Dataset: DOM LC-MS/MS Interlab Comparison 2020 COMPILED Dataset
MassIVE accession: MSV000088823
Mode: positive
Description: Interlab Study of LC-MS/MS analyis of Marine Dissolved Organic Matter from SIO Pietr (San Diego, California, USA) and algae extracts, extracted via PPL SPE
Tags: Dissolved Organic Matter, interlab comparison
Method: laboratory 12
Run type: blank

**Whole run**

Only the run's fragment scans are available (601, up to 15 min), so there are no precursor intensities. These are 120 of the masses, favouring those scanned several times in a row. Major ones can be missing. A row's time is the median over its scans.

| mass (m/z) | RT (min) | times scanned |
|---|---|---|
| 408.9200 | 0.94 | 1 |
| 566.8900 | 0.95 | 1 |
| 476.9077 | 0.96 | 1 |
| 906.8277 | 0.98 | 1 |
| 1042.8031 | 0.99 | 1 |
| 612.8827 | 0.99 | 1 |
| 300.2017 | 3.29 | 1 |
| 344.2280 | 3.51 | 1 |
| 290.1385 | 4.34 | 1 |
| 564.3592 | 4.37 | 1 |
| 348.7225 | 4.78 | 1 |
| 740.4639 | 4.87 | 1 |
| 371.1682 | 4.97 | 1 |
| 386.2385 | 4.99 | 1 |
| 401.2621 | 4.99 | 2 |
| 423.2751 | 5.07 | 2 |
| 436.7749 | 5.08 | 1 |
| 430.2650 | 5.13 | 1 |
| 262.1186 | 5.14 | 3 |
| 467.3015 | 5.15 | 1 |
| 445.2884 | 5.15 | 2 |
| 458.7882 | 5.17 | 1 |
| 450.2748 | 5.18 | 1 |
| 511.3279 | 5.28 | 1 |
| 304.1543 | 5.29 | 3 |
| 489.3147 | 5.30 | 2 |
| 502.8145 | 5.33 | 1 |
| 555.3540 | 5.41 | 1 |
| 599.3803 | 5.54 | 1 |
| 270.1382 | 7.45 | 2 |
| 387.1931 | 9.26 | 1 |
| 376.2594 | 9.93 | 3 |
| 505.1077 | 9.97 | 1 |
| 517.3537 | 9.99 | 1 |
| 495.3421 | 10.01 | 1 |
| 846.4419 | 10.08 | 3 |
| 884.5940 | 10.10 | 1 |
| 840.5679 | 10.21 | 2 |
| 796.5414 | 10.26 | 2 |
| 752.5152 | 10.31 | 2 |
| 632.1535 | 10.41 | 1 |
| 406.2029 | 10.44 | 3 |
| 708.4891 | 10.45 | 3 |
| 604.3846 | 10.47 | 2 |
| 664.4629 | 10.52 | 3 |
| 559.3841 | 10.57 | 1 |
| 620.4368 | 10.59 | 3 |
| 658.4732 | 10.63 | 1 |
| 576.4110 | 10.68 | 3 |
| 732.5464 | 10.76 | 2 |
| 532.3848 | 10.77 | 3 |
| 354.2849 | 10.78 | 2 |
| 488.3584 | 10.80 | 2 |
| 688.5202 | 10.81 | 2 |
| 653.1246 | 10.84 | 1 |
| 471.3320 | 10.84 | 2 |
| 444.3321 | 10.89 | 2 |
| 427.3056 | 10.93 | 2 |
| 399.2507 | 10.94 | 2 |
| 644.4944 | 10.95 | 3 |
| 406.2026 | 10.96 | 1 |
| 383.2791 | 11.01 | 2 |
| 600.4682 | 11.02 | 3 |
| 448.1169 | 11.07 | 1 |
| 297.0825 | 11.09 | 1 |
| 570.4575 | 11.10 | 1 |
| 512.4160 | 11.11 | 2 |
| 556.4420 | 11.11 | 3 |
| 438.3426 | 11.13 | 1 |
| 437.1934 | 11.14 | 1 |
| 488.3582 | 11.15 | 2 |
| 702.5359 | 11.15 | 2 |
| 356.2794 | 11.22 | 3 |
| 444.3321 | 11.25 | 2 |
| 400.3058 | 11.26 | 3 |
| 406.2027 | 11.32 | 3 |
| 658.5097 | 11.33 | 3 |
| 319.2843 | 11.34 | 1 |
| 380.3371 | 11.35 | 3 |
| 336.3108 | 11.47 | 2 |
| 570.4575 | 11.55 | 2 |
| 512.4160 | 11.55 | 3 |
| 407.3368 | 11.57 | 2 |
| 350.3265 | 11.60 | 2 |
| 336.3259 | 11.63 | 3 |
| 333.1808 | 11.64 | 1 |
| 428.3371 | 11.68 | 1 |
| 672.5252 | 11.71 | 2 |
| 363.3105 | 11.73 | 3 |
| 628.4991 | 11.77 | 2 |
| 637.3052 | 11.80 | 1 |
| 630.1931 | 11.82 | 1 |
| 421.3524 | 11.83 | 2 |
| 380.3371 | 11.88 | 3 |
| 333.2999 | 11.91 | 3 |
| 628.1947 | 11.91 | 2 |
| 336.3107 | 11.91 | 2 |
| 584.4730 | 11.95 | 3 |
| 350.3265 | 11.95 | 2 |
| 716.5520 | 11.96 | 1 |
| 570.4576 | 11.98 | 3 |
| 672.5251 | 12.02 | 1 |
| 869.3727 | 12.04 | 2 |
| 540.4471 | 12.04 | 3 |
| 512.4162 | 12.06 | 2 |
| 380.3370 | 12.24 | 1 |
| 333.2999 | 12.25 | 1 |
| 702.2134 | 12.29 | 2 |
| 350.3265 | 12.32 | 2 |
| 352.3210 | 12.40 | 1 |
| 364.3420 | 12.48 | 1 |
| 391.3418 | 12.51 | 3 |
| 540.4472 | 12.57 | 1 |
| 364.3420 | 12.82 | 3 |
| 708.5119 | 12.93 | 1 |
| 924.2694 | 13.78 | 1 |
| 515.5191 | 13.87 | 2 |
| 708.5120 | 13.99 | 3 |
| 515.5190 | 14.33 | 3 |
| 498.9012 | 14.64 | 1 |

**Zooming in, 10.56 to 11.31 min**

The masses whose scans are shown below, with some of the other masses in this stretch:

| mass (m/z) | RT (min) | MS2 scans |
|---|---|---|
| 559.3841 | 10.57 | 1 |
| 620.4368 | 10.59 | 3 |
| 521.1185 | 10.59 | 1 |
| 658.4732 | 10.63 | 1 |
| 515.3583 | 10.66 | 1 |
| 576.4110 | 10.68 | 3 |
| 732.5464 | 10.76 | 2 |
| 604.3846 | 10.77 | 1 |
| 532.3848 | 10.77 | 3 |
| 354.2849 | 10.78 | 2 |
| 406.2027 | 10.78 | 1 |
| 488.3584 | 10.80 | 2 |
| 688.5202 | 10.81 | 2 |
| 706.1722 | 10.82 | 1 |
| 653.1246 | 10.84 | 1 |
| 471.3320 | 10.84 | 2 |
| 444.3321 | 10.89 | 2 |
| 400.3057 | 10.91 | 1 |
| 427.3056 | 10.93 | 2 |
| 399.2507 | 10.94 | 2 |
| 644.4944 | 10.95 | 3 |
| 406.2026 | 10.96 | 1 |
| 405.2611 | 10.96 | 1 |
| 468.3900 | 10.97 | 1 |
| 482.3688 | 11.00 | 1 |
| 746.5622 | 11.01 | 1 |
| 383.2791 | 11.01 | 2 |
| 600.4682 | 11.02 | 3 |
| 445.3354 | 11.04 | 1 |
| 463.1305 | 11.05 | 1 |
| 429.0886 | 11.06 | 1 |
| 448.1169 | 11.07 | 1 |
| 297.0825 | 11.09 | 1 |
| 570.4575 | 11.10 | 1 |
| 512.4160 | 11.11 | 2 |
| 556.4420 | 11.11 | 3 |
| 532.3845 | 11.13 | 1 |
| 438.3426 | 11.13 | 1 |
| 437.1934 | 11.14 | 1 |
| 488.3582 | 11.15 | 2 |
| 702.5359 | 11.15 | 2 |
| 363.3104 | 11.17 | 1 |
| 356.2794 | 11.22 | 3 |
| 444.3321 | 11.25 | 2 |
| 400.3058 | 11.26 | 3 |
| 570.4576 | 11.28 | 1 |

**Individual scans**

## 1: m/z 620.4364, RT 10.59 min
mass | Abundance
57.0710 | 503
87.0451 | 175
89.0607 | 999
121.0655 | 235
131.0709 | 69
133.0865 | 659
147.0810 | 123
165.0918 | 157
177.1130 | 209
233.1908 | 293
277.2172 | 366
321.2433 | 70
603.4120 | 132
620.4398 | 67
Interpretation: Ion C32H62NO10+, likely [M+NH4]+ of C32H58O10; structure open.
Assigned peaks: 620.4398 = C32H62NO10+ (precursor); 277.2172 = C18H29O2+; 233.1908 = C16H25O+; 165.0918 = C10H13O2+; 147.0810 = C10H11O+; 131.0709 = C6H11O3+; 121.0655 = C8H9O+; 89.0607 = C4H9O2+; 87.0451 = C4H7O2+; 57.0710 = C4H9+
Structure candidates for C32H58O10 [M+NH4]+, most likely first: Igepal CA, CC(C)(C)CC(C)(C)c1ccc(OCCOCCOCCOCCOCCOCCOCCOCCOCCO)cc1 0.48; CCCCCCCCc1ccc(OCCOCCOCCOCCOCCOCCOCCOCCOCCO)cc1 0.10; other 0.42

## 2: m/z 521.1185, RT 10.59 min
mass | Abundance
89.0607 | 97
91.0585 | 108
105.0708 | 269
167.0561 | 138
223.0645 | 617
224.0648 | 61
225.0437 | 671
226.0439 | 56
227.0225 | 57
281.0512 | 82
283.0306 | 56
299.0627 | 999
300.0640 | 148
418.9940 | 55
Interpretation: Likely siloxane background ion.

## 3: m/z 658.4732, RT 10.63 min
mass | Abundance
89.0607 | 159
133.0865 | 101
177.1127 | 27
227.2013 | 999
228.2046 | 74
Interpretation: [M+NH4]+ of C32H64O12; a weak lead is CCCCCCCCCCCC(=O)OCCOCCOCCOCCOCCOCCOCCOCCOCCOCCO or something close to it.
Assigned peaks: 227.2013 = C14H27O2+; 89.0607 = C4H9O2+

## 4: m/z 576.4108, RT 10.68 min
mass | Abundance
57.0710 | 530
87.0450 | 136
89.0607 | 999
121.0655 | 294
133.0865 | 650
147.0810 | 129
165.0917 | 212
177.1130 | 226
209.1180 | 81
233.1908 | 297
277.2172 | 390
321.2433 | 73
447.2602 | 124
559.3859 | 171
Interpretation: Tentatively Anapoe-X-114, CC(C)(C)CC(C)(C)c1ccc(OCCOCCOCCOCCOCCOCCOCCOCCO)cc1 (C30H54O9, [M+NH4]+).
Assigned peaks: 559.3859 = C30H55O9+ loss of NH3; 277.2172 = C18H29O2+; 233.1908 = C16H25O+; 209.1180 = C12H17O3+; 165.0917 = C10H13O2+; 147.0810 = C10H11O+; 121.0655 = C8H9O+; 89.0607 = C4H9O2+; 87.0450 = C4H7O2+; 57.0710 = C4H9+
Structure candidates for C30H54O9 [M+NH4]+, most likely first: Anapoe-X-114, CC(C)(C)CC(C)(C)c1ccc(OCCOCCOCCOCCOCCOCCOCCOCCO)cc1 0.54; CCCCCCCCc1ccc(OCCOCCOCCOCCOCCOCCOCCOCCO)cc1 0.11; other 0.35

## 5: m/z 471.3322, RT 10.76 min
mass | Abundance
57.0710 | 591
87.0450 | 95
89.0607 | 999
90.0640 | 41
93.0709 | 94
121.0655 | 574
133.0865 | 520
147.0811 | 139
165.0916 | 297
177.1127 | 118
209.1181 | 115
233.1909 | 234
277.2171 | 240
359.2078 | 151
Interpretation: Likely CC(C)(C)CC(C)(C)c1ccc(OCCOCCOCCOCCOCCOCCO)cc1 (C26H46O7, [M+H]+). Class: Benzene and substituted derivatives.
Assigned peaks: 359.2078 = C18H31O7+ from *c1ccc(OCCOCCOCCOCCOCCOCCO)cc1; 277.2171 = C18H29O2+ from *CCOCCOc1ccc(C(C)(C)CC(C)(C)C)cc1; 233.1909 = C16H25O+ from *CCOc1ccc(C(C)(C)CC(C)(C)C)cc1; 209.1181 = C12H17O3+; 165.0916 = C10H13O2+; 147.0811 = C10H11O+; 121.0655 = C8H9O+; 93.0709 = C7H9+; 87.0450 = C4H7O2+; 57.0710 = C4H9+ from *C(C)(C)C
Structure candidates for C26H46O7 [M+H]+, most likely first: CC(C)(C)CC(C)(C)c1ccc(OCCOCCOCCOCCOCCOCCO)cc1 0.76; other 0.24

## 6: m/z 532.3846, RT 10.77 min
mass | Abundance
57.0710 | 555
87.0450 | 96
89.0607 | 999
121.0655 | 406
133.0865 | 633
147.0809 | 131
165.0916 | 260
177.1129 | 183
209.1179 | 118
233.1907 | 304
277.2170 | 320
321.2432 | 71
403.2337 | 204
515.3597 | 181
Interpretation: Likely CC(C)(C)CC(C)(C)c1ccc(OCCOCCOCCOCCOCCOCCOCCO)cc1 (C28H50O8, [M+NH4]+).
Assigned peaks: 515.3597 = C28H51O8+ loss of NH3; 233.1907 = C16H25O+ from *CCOc1ccc(C(C)(C)CC(C)(C)C)cc1; 209.1179 = C12H17O3+; 165.0916 = C10H13O2+; 147.0809 = C10H11O+; 121.0655 = C8H9O+; 87.0450 = C4H7O2+; 57.0710 = C4H9+ from *C(C)(C)C
Structure candidates for C28H50O8 [M+NH4]+, most likely first: CC(C)(C)CC(C)(C)c1ccc(OCCOCCOCCOCCOCCOCCOCCO)cc1 0.77; other 0.23

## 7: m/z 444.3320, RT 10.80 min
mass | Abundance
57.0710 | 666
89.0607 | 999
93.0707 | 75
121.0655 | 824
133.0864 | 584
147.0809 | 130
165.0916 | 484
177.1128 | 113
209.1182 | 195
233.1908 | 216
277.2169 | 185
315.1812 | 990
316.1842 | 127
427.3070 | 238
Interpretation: Likely CC(C)(C)CC(C)(C)c1ccc(OCCOCCOCCOCCOCCO)cc1 (C24H42O6, [M+NH4]+).
Assigned peaks: 427.3070 = C24H43O6+ loss of NH3; 315.1812 = C16H27O6+ from *c1ccc(OCCOCCOCCOCCOCCO)cc1; 233.1908 = C16H25O+ from *CCOc1ccc(C(C)(C)CC(C)(C)C)cc1; 209.1182 = C12H17O3+; 165.0916 = C10H13O2+; 147.0809 = C10H11O+; 121.0655 = C8H9O+; 93.0707 = C7H9+; 57.0710 = C4H9+ from *C(C)(C)C
Structure candidates for C24H42O6 [M+NH4]+, most likely first: CC(C)(C)CC(C)(C)c1ccc(OCCOCCOCCOCCOCCO)cc1 0.77; other 0.23

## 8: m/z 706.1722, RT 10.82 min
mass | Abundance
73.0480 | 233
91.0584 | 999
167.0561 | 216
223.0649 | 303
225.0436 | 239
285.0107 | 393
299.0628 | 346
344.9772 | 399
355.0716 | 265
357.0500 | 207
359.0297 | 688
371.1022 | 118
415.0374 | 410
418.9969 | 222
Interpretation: Likely siloxane background ion.

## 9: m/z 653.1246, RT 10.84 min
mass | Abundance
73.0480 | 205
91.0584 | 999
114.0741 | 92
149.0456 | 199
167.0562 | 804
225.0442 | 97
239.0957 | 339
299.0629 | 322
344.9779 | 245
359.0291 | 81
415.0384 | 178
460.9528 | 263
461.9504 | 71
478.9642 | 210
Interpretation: Likely siloxane background ion.

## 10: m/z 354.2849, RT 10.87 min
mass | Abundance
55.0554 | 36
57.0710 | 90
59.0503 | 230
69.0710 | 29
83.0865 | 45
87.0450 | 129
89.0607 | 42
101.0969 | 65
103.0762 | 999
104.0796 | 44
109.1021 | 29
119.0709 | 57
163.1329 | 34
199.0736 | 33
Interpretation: Ion C17H40NO6+, likely [M+NH4]+ of C17H36O6; structure open.
Assigned peaks: 119.0709 = C5H11O3+; 103.0762 = C5H11O2+; 101.0969 = C6H13O+; 89.0607 = C4H9O2+; 87.0450 = C4H7O2+; 83.0865 = C6H11+; 59.0503 = C3H7O+; 57.0710 = C4H9+
Structure candidates for C17H36O6 [M+NH4]+, most likely first: CCCCOCCOCCOCOCCOCCOCCCC 0.42; other 0.58

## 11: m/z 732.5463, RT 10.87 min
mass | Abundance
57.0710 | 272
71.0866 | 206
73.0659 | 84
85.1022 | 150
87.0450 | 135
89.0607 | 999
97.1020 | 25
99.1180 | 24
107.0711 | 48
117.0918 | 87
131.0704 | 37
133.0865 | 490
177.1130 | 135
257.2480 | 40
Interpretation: [M+NH4]+ of C36H74O13; a weak lead is CCCCCCCCCCCCOCCOCCOCCOCCOCCOCCOCCOCCOCCOCCOCCOCCO or something close to it.
Assigned peaks: 117.0918 = C6H13O2+; 107.0711 = C4H11O3+; 89.0607 = C4H9O2+; 87.0450 = C4H7O2+; 85.1022 = C6H13+; 73.0659 = C4H9O+; 71.0866 = C5H11+; 57.0710 = C4H9+

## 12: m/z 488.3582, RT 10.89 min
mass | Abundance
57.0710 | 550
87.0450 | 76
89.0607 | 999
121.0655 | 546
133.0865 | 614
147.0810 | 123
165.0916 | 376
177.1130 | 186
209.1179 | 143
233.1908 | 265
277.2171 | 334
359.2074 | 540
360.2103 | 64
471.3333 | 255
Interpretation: Appears at about the same time as scan 5, and the two masses fit one molecule, C26H46O7, as [M+H]+ there and [M+NH4]+ here. Likely CC(C)(C)CC(C)(C)c1ccc(OCCOCCOCCOCCOCCOCCO)cc1 (C26H46O7, [M+NH4]+).
Assigned peaks: 471.3333 = C26H47O7+ loss of NH3; 233.1908 = C16H25O+ from *CCOc1ccc(C(C)(C)CC(C)(C)C)cc1; 209.1179 = C12H17O3+; 165.0916 = C10H13O2+; 147.0810 = C10H11O+; 121.0655 = C8H9O+; 87.0450 = C4H7O2+; 57.0710 = C4H9+ from *C(C)(C)C
Structure candidates for C26H46O7 [M+NH4]+, most likely first: CC(C)(C)CC(C)(C)c1ccc(OCCOCCOCCOCCOCCOCCO)cc1 0.78; other 0.22

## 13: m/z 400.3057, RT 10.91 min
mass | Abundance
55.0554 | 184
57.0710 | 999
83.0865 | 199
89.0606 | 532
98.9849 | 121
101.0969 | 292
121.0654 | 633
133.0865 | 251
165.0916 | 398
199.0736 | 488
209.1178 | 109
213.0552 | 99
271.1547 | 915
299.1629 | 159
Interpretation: [M+NH4]+ of C22H38O5; a weak lead is Triton X-45(n=4), CC(C)(C)CC(C)(C)c1ccc(OCCOCCOCCOCCO)cc1 or something close to it.
Assigned peaks: 209.1178 = C12H17O3+; 165.0916 = C10H13O2+; 121.0654 = C8H9O+; 101.0969 = C6H13O+; 83.0865 = C6H11+; 57.0710 = C4H9+; 55.0554 = C4H7+
Structure candidates for C22H38O5 [M+NH4]+, most likely first: Triton X-45(n=4), CC(C)(C)CC(C)(C)c1ccc(OCCOCCOCCOCCO)cc1 0.34; other 0.66

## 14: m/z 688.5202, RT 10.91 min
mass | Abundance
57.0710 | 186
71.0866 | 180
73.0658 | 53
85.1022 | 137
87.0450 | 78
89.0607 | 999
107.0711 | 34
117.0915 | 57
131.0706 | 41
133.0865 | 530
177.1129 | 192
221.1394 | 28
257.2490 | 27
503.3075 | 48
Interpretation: [M+NH4]+ of C34H70O12; a weak lead is CCCCCCCCCCCCOCCOCCOCCOCCOCCOCCOCCOCCOCCOCCOCCO or something close to it.
Assigned peaks: 131.0706 = C6H11O3+; 117.0915 = C6H13O2+; 89.0607 = C4H9O2+; 87.0450 = C4H7O2+; 85.1022 = C6H13+; 73.0658 = C4H9O+; 71.0866 = C5H11+; 57.0710 = C4H9+

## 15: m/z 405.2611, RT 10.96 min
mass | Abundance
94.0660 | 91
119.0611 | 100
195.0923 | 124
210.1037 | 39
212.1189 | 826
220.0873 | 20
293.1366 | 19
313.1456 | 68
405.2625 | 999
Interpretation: Elutes with scan 13, and the two masses fit one molecule, C22H38O5, as [M+NH4]+ there and [M+Na]+ here. Likely Triton X-45(n=4), CC(C)(C)CC(C)(C)c1ccc(OCCOCCOCCOCCO)cc1 (C22H38O5, [M+Na]+). This ion alone may not settle the call.

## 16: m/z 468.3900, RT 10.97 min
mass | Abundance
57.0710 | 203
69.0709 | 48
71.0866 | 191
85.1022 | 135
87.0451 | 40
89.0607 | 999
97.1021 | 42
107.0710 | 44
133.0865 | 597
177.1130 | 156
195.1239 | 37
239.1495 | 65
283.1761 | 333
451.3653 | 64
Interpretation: [M+NH4]+ of C24H50O7; a weak lead is Hexaethylene glycol monododecyl ether, CCCCCCCCCCCCOCCOCCOCCOCCOCCOCCO or something close to it. Class: Organooxygen compounds.
Assigned peaks: 451.3653 = C24H51O7+ loss of NH3; 283.1761 = C12H27O7+; 107.0710 = C4H11O3+; 97.1021 = C7H13+; 87.0451 = C4H7O2+; 85.1022 = C6H13+; 71.0866 = C5H11+; 69.0709 = C5H9+; 57.0710 = C4H9+

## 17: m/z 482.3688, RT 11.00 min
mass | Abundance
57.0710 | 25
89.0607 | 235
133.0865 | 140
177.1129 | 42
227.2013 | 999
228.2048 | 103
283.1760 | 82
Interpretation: [M+NH4]+ of C24H48O8; a weak lead is CCCCCCCCCCCC(=O)OCCOCCOCCOCCOCCOCCO or something close to it. Class: Fatty Acyls.
Assigned peaks: 283.1760 = C12H27O7+; 227.2013 = C14H27O2+; 89.0607 = C4H9O2+

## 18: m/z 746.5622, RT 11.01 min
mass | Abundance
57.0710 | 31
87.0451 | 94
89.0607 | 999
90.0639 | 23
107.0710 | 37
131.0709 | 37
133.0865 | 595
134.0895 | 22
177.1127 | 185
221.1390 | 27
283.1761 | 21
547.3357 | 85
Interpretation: Best ion formula, uncertain: C37H80NO13+. Class: Organooxygen compounds.
Assigned peaks: 547.3357 = C24H51O13+; 89.0607 = C4H9O2+; 87.0451 = C4H7O2+
Structure candidates for C37H76O13 [M+NH4]+, most likely first: CCCCCCCCCCCCCOCCOCCOCCOCCOCCOCCOCCOCCOCCOCCOCCOCCO 0.16; CCCCCCCCCCCC(C)OCCOCCOCCOCCOCCOCCOCCOCCOCCOCCOCCOCCO (in silico) 0.06; other 0.78

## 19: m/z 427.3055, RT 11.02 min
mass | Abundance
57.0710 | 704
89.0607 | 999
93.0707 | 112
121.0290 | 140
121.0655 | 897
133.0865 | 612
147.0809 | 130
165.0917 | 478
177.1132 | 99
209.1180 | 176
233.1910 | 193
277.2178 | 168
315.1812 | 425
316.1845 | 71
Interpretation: This mass peaks at the same time as that of scan 7, and together they fit one molecule, C24H42O6, as [M+NH4]+ there and [M+H]+ here. Tentatively CC(C)(C)CC(C)(C)c1ccc(OCCOCCOCCOCCOCCO)cc1 (C24H42O6, [M+H]+).
Assigned peaks: 315.1812 = C16H27O6+; 277.2178 = C18H29O2+; 233.1910 = C16H25O+; 209.1180 = C12H17O3+; 165.0917 = C10H13O2+; 147.0809 = C10H11O+; 121.0655 = C8H9O+; 121.0290 = C7H5O2+; 93.0707 = C7H9+; 57.0710 = C4H9+
Structure candidates for C24H42O6 [M+H]+, most likely first: CC(C)(C)CC(C)(C)c1ccc(OCCOCCOCCOCCOCCO)cc1 0.69; other 0.31

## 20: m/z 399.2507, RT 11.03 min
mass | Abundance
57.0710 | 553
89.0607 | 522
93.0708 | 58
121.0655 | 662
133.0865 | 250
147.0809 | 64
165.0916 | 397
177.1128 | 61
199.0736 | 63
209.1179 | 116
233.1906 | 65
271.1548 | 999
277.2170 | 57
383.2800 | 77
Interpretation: Best ion formula, uncertain: C18H40O7P+.
Assigned peaks: 233.1906 = C16H25O+; 209.1179 = C12H17O3+; 199.0736 = C6H16O5P+; 165.0916 = C10H13O2+; 147.0809 = C10H11O+; 121.0655 = C8H9O+; 93.0708 = C7H9+; 89.0607 = C4H9O2+; 57.0710 = C4H9+

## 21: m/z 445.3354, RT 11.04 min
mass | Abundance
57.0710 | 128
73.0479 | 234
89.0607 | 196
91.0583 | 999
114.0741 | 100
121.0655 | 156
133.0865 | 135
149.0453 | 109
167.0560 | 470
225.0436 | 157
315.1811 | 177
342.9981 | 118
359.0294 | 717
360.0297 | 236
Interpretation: Ion formula C24H46NO6+; adduct and structure open. The selected precursor is its M+1 isotope peak.

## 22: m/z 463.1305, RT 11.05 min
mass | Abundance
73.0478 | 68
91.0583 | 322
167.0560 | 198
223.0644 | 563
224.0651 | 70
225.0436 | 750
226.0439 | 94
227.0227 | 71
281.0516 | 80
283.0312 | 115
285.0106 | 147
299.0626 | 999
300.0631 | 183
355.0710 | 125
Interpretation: Likely siloxane background ion.

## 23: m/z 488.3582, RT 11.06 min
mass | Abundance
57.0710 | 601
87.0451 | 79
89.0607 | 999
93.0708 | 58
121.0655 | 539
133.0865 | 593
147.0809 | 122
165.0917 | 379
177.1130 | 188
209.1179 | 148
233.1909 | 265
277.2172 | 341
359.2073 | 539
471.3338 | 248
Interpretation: Likely CC(C)(C)CC(C)(C)c1ccc(OCCOCCOCCOCCOCCOCCO)cc1 (C26H46O7, [M+NH4]+).
Assigned peaks: 471.3338 = C26H47O7+ loss of NH3; 233.1909 = C16H25O+ from *CCOc1ccc(C(C)(C)CC(C)(C)C)cc1; 209.1179 = C12H17O3+; 165.0917 = C10H13O2+; 147.0809 = C10H11O+; 121.0655 = C8H9O+; 93.0708 = C7H9+; 87.0451 = C4H7O2+; 57.0710 = C4H9+ from *C(C)(C)C
Structure candidates for C26H46O7 [M+NH4]+, most likely first: CC(C)(C)CC(C)(C)c1ccc(OCCOCCOCCOCCOCCOCCO)cc1 0.78; other 0.22

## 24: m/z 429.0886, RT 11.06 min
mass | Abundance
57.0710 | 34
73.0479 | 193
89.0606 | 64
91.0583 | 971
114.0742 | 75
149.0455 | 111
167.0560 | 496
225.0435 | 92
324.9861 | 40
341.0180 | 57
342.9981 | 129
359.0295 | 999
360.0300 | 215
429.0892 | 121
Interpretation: Likely siloxane background ion.

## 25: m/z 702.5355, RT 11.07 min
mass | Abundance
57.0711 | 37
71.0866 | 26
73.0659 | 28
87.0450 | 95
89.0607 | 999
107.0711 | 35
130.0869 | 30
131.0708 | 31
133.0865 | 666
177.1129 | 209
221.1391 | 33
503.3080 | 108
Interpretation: Best ion formula, uncertain: C35H76NO12+.
Assigned peaks: 503.3080 = C22H47O12+; 89.0607 = C4H9O2+; 87.0450 = C4H7O2+
Structure candidates for C35H72O12 [M+NH4]+, most likely first: CCCCCCCCCCCCCOCCOCCOCCOCCOCCOCCOCCOCCOCCOCCOCCO 0.41; other 0.59

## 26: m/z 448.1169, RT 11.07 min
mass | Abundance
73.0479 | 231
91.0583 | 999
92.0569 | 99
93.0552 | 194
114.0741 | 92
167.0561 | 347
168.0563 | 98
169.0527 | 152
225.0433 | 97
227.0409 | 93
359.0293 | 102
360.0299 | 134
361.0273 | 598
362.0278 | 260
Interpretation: Likely metal adduct ion.

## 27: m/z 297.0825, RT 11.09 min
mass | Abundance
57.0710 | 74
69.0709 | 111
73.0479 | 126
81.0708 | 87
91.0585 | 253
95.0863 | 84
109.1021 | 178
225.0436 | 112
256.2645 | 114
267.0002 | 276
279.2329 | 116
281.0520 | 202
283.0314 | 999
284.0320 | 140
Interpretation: Small ions: 95.0863 C7H11+, 81.0708 C6H9+, 69.0709 C5H9+.

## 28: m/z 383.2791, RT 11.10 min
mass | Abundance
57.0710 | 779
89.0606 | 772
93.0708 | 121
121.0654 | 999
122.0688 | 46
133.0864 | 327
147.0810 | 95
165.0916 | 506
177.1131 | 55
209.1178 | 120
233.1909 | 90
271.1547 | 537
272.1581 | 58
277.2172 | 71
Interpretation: Elutes with scan 15, and the two masses fit one molecule, C22H38O5, as [M+Na]+ there and [M+H]+ here. Likely Triton X-45(n=4), CC(C)(C)CC(C)(C)c1ccc(OCCOCCOCCOCCO)cc1 (C22H38O5, [M+H]+).
Assigned peaks: 277.2172 = C18H29O2+ from *CCOCCOc1ccc(C(C)(C)CC(C)(C)C)cc1; 233.1909 = C16H25O+ from *CCOc1ccc(C(C)(C)CC(C)(C)C)cc1; 209.1178 = C12H17O3+; 165.0916 = C10H13O2+; 147.0810 = C10H11O+; 121.0654 = C8H9O+; 93.0708 = C7H9+; 57.0710 = C4H9+ from *C(C)(C)C
Structure candidates for C22H38O5 [M+H]+, most likely first: Triton X-45(n=4), CC(C)(C)CC(C)(C)c1ccc(OCCOCCOCCOCCO)cc1 0.77; other 0.23

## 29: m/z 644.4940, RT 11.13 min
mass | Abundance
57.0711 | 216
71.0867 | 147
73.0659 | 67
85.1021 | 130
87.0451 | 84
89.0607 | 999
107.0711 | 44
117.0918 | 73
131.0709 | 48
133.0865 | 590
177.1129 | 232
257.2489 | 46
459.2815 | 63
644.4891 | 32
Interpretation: [M+NH4]+ of C32H66O11; a weak lead is CCCCCCCCCCCCOCCOCCOCCOCCOCCOCCOCCOCCOCCOCCO or something close to it.
Assigned peaks: 459.2815 = C20H43O11+; 257.2489 = C16H33O2+; 131.0709 = C6H11O3+; 117.0918 = C6H13O2+; 107.0711 = C4H11O3+; 89.0607 = C4H9O2+; 87.0451 = C4H7O2+; 85.1021 = C6H13+; 73.0659 = C4H9O+; 71.0867 = C5H11+; 57.0711 = C4H9+

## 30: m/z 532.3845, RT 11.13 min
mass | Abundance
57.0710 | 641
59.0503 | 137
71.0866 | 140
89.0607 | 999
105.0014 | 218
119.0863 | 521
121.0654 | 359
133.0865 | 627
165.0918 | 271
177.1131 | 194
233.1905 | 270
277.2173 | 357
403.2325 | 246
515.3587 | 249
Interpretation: Tentatively CC(C)(C)CC(C)(C)c1ccc(OCCOCCOCCOCCOCCOCCOCCO)cc1 (C28H50O8, [M+NH4]+). This scan alone may not settle the call.
Assigned peaks: 277.2173 = C18H29O2+; 165.0918 = C10H13O2+; 121.0654 = C8H9O+; 119.0863 = C9H11+; 71.0866 = C5H11+; 59.0503 = C3H7O+; 57.0710 = C4H9+
Structure candidates for C28H50O8 [M+NH4]+, most likely first: CC(C)(C)CC(C)(C)c1ccc(OCCOCCOCCOCCOCCOCCOCCO)cc1 0.65; other 0.35

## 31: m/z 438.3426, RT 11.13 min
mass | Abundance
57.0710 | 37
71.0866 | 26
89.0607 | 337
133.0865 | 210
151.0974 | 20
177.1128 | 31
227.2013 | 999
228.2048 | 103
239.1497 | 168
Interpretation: Ion C22H48NO7+, likely [M+NH4]+ of C22H44O7; structure open.
Assigned peaks: 239.1497 = C10H23O6+; 227.2013 = C14H27O2+; 89.0607 = C4H9O2+

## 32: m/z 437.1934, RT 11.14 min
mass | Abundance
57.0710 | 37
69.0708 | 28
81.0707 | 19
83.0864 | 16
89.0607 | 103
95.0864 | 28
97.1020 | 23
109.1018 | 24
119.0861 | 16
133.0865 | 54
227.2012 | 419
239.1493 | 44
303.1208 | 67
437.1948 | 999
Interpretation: Best ion formula, uncertain: C24H30NaO6+. The call may need more than this one scan.

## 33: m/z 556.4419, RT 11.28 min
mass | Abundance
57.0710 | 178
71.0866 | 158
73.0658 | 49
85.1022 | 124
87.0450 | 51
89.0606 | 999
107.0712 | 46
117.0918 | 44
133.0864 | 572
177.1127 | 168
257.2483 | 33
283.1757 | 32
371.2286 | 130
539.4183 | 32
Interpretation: [M+NH4]+ of C28H58O9; a weak lead is Octaethylene glycol monododecyl ether, CCCCCCCCCCCCOCCOCCOCCOCCOCCOCCOCCOCCO or something close to it.
Assigned peaks: 117.0918 = C6H13O2+; 107.0712 = C4H11O3+; 89.0606 = C4H9O2+; 87.0450 = C4H7O2+; 85.1022 = C6H13+; 73.0658 = C4H9O+; 71.0866 = C5H11+; 57.0710 = C4H9+

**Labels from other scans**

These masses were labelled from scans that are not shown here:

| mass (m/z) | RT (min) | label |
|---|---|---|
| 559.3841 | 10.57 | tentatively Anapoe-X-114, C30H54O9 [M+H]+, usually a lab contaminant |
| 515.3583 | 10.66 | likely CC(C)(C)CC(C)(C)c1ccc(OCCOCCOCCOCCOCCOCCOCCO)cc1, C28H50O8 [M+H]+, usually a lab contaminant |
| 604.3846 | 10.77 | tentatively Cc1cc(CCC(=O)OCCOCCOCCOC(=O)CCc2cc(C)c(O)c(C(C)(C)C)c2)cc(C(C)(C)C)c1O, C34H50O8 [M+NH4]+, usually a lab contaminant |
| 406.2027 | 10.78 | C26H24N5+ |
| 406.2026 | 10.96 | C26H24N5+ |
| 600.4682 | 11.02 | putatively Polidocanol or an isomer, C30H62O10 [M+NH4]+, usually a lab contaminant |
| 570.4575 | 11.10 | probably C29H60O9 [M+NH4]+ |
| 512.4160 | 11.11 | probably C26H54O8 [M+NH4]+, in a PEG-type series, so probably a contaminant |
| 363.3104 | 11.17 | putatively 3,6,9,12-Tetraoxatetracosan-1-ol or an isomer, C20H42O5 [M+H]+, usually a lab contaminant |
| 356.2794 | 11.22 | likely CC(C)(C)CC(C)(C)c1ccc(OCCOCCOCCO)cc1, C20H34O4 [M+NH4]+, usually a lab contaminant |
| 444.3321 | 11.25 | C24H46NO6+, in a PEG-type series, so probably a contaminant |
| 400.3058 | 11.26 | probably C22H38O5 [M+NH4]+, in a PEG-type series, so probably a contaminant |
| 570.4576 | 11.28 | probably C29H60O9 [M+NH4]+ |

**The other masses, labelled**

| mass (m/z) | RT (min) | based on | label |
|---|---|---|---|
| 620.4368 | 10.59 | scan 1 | probably C32H58O10 [M+NH4]+, in a PEG-type series, so probably a contaminant |
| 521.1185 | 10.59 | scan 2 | probably a siloxane background ion |
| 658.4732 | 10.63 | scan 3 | tentatively CCCCCCCCCCCC(=O)OCCOCCOCCOCCOCCOCCOCCOCCOCCOCCO or an isomer, C32H64O12 [M+NH4]+, usually a lab contaminant |
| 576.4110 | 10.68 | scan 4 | tentatively Anapoe-X-114, C30H54O9 [M+NH4]+, usually a lab contaminant |
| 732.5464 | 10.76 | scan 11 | tentatively CCCCCCCCCCCCOCCOCCOCCOCCOCCOCCOCCOCCOCCOCCOCCOCCO or an isomer, C36H74O13 [M+NH4]+, usually a lab contaminant |
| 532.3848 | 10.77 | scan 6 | likely CC(C)(C)CC(C)(C)c1ccc(OCCOCCOCCOCCOCCOCCOCCO)cc1, C28H50O8 [M+NH4]+, usually a lab contaminant |
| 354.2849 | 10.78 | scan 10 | probably C17H36O6 [M+NH4]+ |
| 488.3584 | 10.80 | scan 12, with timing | probably [M+NH4]+ of the molecule that gives 471.3320 (C26H46O7), usually a lab contaminant |
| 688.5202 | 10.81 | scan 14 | tentatively CCCCCCCCCCCCOCCOCCOCCOCCOCCOCCOCCOCCOCCOCCOCCO or an isomer, C34H70O12 [M+NH4]+, usually a lab contaminant |
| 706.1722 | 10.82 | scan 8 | probably a siloxane background ion |
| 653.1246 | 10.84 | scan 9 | probably a siloxane background ion |
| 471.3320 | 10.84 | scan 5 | likely CC(C)(C)CC(C)(C)c1ccc(OCCOCCOCCOCCOCCOCCO)cc1, C26H46O7 [M+H]+, usually a lab contaminant |
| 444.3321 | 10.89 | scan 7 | likely CC(C)(C)CC(C)(C)c1ccc(OCCOCCOCCOCCOCCO)cc1, C24H42O6 [M+NH4]+, usually a lab contaminant |
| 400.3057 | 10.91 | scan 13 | tentatively Triton X-45(n=4) or an isomer, C22H38O5 [M+NH4]+, usually a lab contaminant |
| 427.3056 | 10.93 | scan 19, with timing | probably [M+H]+ of the molecule that gives 444.3321 (likely CC(C)(C)CC(C)(C)c1ccc(OCCOCCOCCOCCOCCO)cc1), usually a lab contaminant |
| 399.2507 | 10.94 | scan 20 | tentatively C18H40O7P+ |
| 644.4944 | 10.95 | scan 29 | tentatively CCCCCCCCCCCCOCCOCCOCCOCCOCCOCCOCCOCCOCCOCCO or an isomer, C32H66O11 [M+NH4]+, usually a lab contaminant |
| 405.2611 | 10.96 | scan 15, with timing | probably [M+Na]+ of the molecule that gives 383.2791 (likely Triton X-45(n=4)), usually a lab contaminant |
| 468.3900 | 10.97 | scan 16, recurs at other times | tentatively Hexaethylene glycol monododecyl ether or an isomer, C24H50O7 [M+NH4]+, usually a lab contaminant (perhaps background, or a peak's tail) |
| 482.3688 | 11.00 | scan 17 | tentatively CCCCCCCCCCCC(=O)OCCOCCOCCOCCOCCOCCO or an isomer, C24H48O8 [M+NH4]+, usually a lab contaminant |
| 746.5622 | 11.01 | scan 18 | tentatively C37H80NO13+ |
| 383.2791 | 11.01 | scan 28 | likely Triton X-45(n=4), C22H38O5 [M+H]+, usually a lab contaminant |
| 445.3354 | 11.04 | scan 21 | perhaps an isotope peak of C24H46NO6+ |
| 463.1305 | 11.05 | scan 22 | probably a siloxane background ion |
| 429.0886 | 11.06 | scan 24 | probably a siloxane background ion |
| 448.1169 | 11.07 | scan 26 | probably a metal adduct ion |
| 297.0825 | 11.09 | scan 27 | unknown |
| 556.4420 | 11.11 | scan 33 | tentatively Octaethylene glycol monododecyl ether or an isomer, C28H58O9 [M+NH4]+, usually a lab contaminant |
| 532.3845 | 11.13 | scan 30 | tentatively CC(C)(C)CC(C)(C)c1ccc(OCCOCCOCCOCCOCCOCCOCCO)cc1, C28H50O8 [M+NH4]+, usually a lab contaminant |
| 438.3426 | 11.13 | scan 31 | probably C22H44O7 [M+NH4]+ |
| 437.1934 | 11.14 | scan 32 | tentatively C24H30NaO6+ |
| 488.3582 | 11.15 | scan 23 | likely CC(C)(C)CC(C)(C)c1ccc(OCCOCCOCCOCCOCCOCCO)cc1, C26H46O7 [M+NH4]+, usually a lab contaminant |
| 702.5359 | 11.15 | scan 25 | tentatively C35H76NO12+ |

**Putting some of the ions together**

- At 10.84 min, 2 masses probably come from one molecule, likely CC(C)(C)CC(C)(C)c1ccc(OCCOCCOCCOCCOCCOCCO)cc1 (C26H46O7), usually a lab contaminant: 471.3320 [M+H]+ and 488.3584 [M+NH4]+.
- At 10.89 min, 2 masses probably come from one molecule, likely CC(C)(C)CC(C)(C)c1ccc(OCCOCCOCCOCCOCCO)cc1 (C24H42O6), usually a lab contaminant: 444.3321 [M+NH4]+ and 427.3056 [M+H]+.
- At 11.01 min, 2 masses probably come from one molecule, likely Triton X-45(n=4) (C22H38O5), usually a lab contaminant: 383.2791 [M+H]+ and 405.2611 [M+Na]+.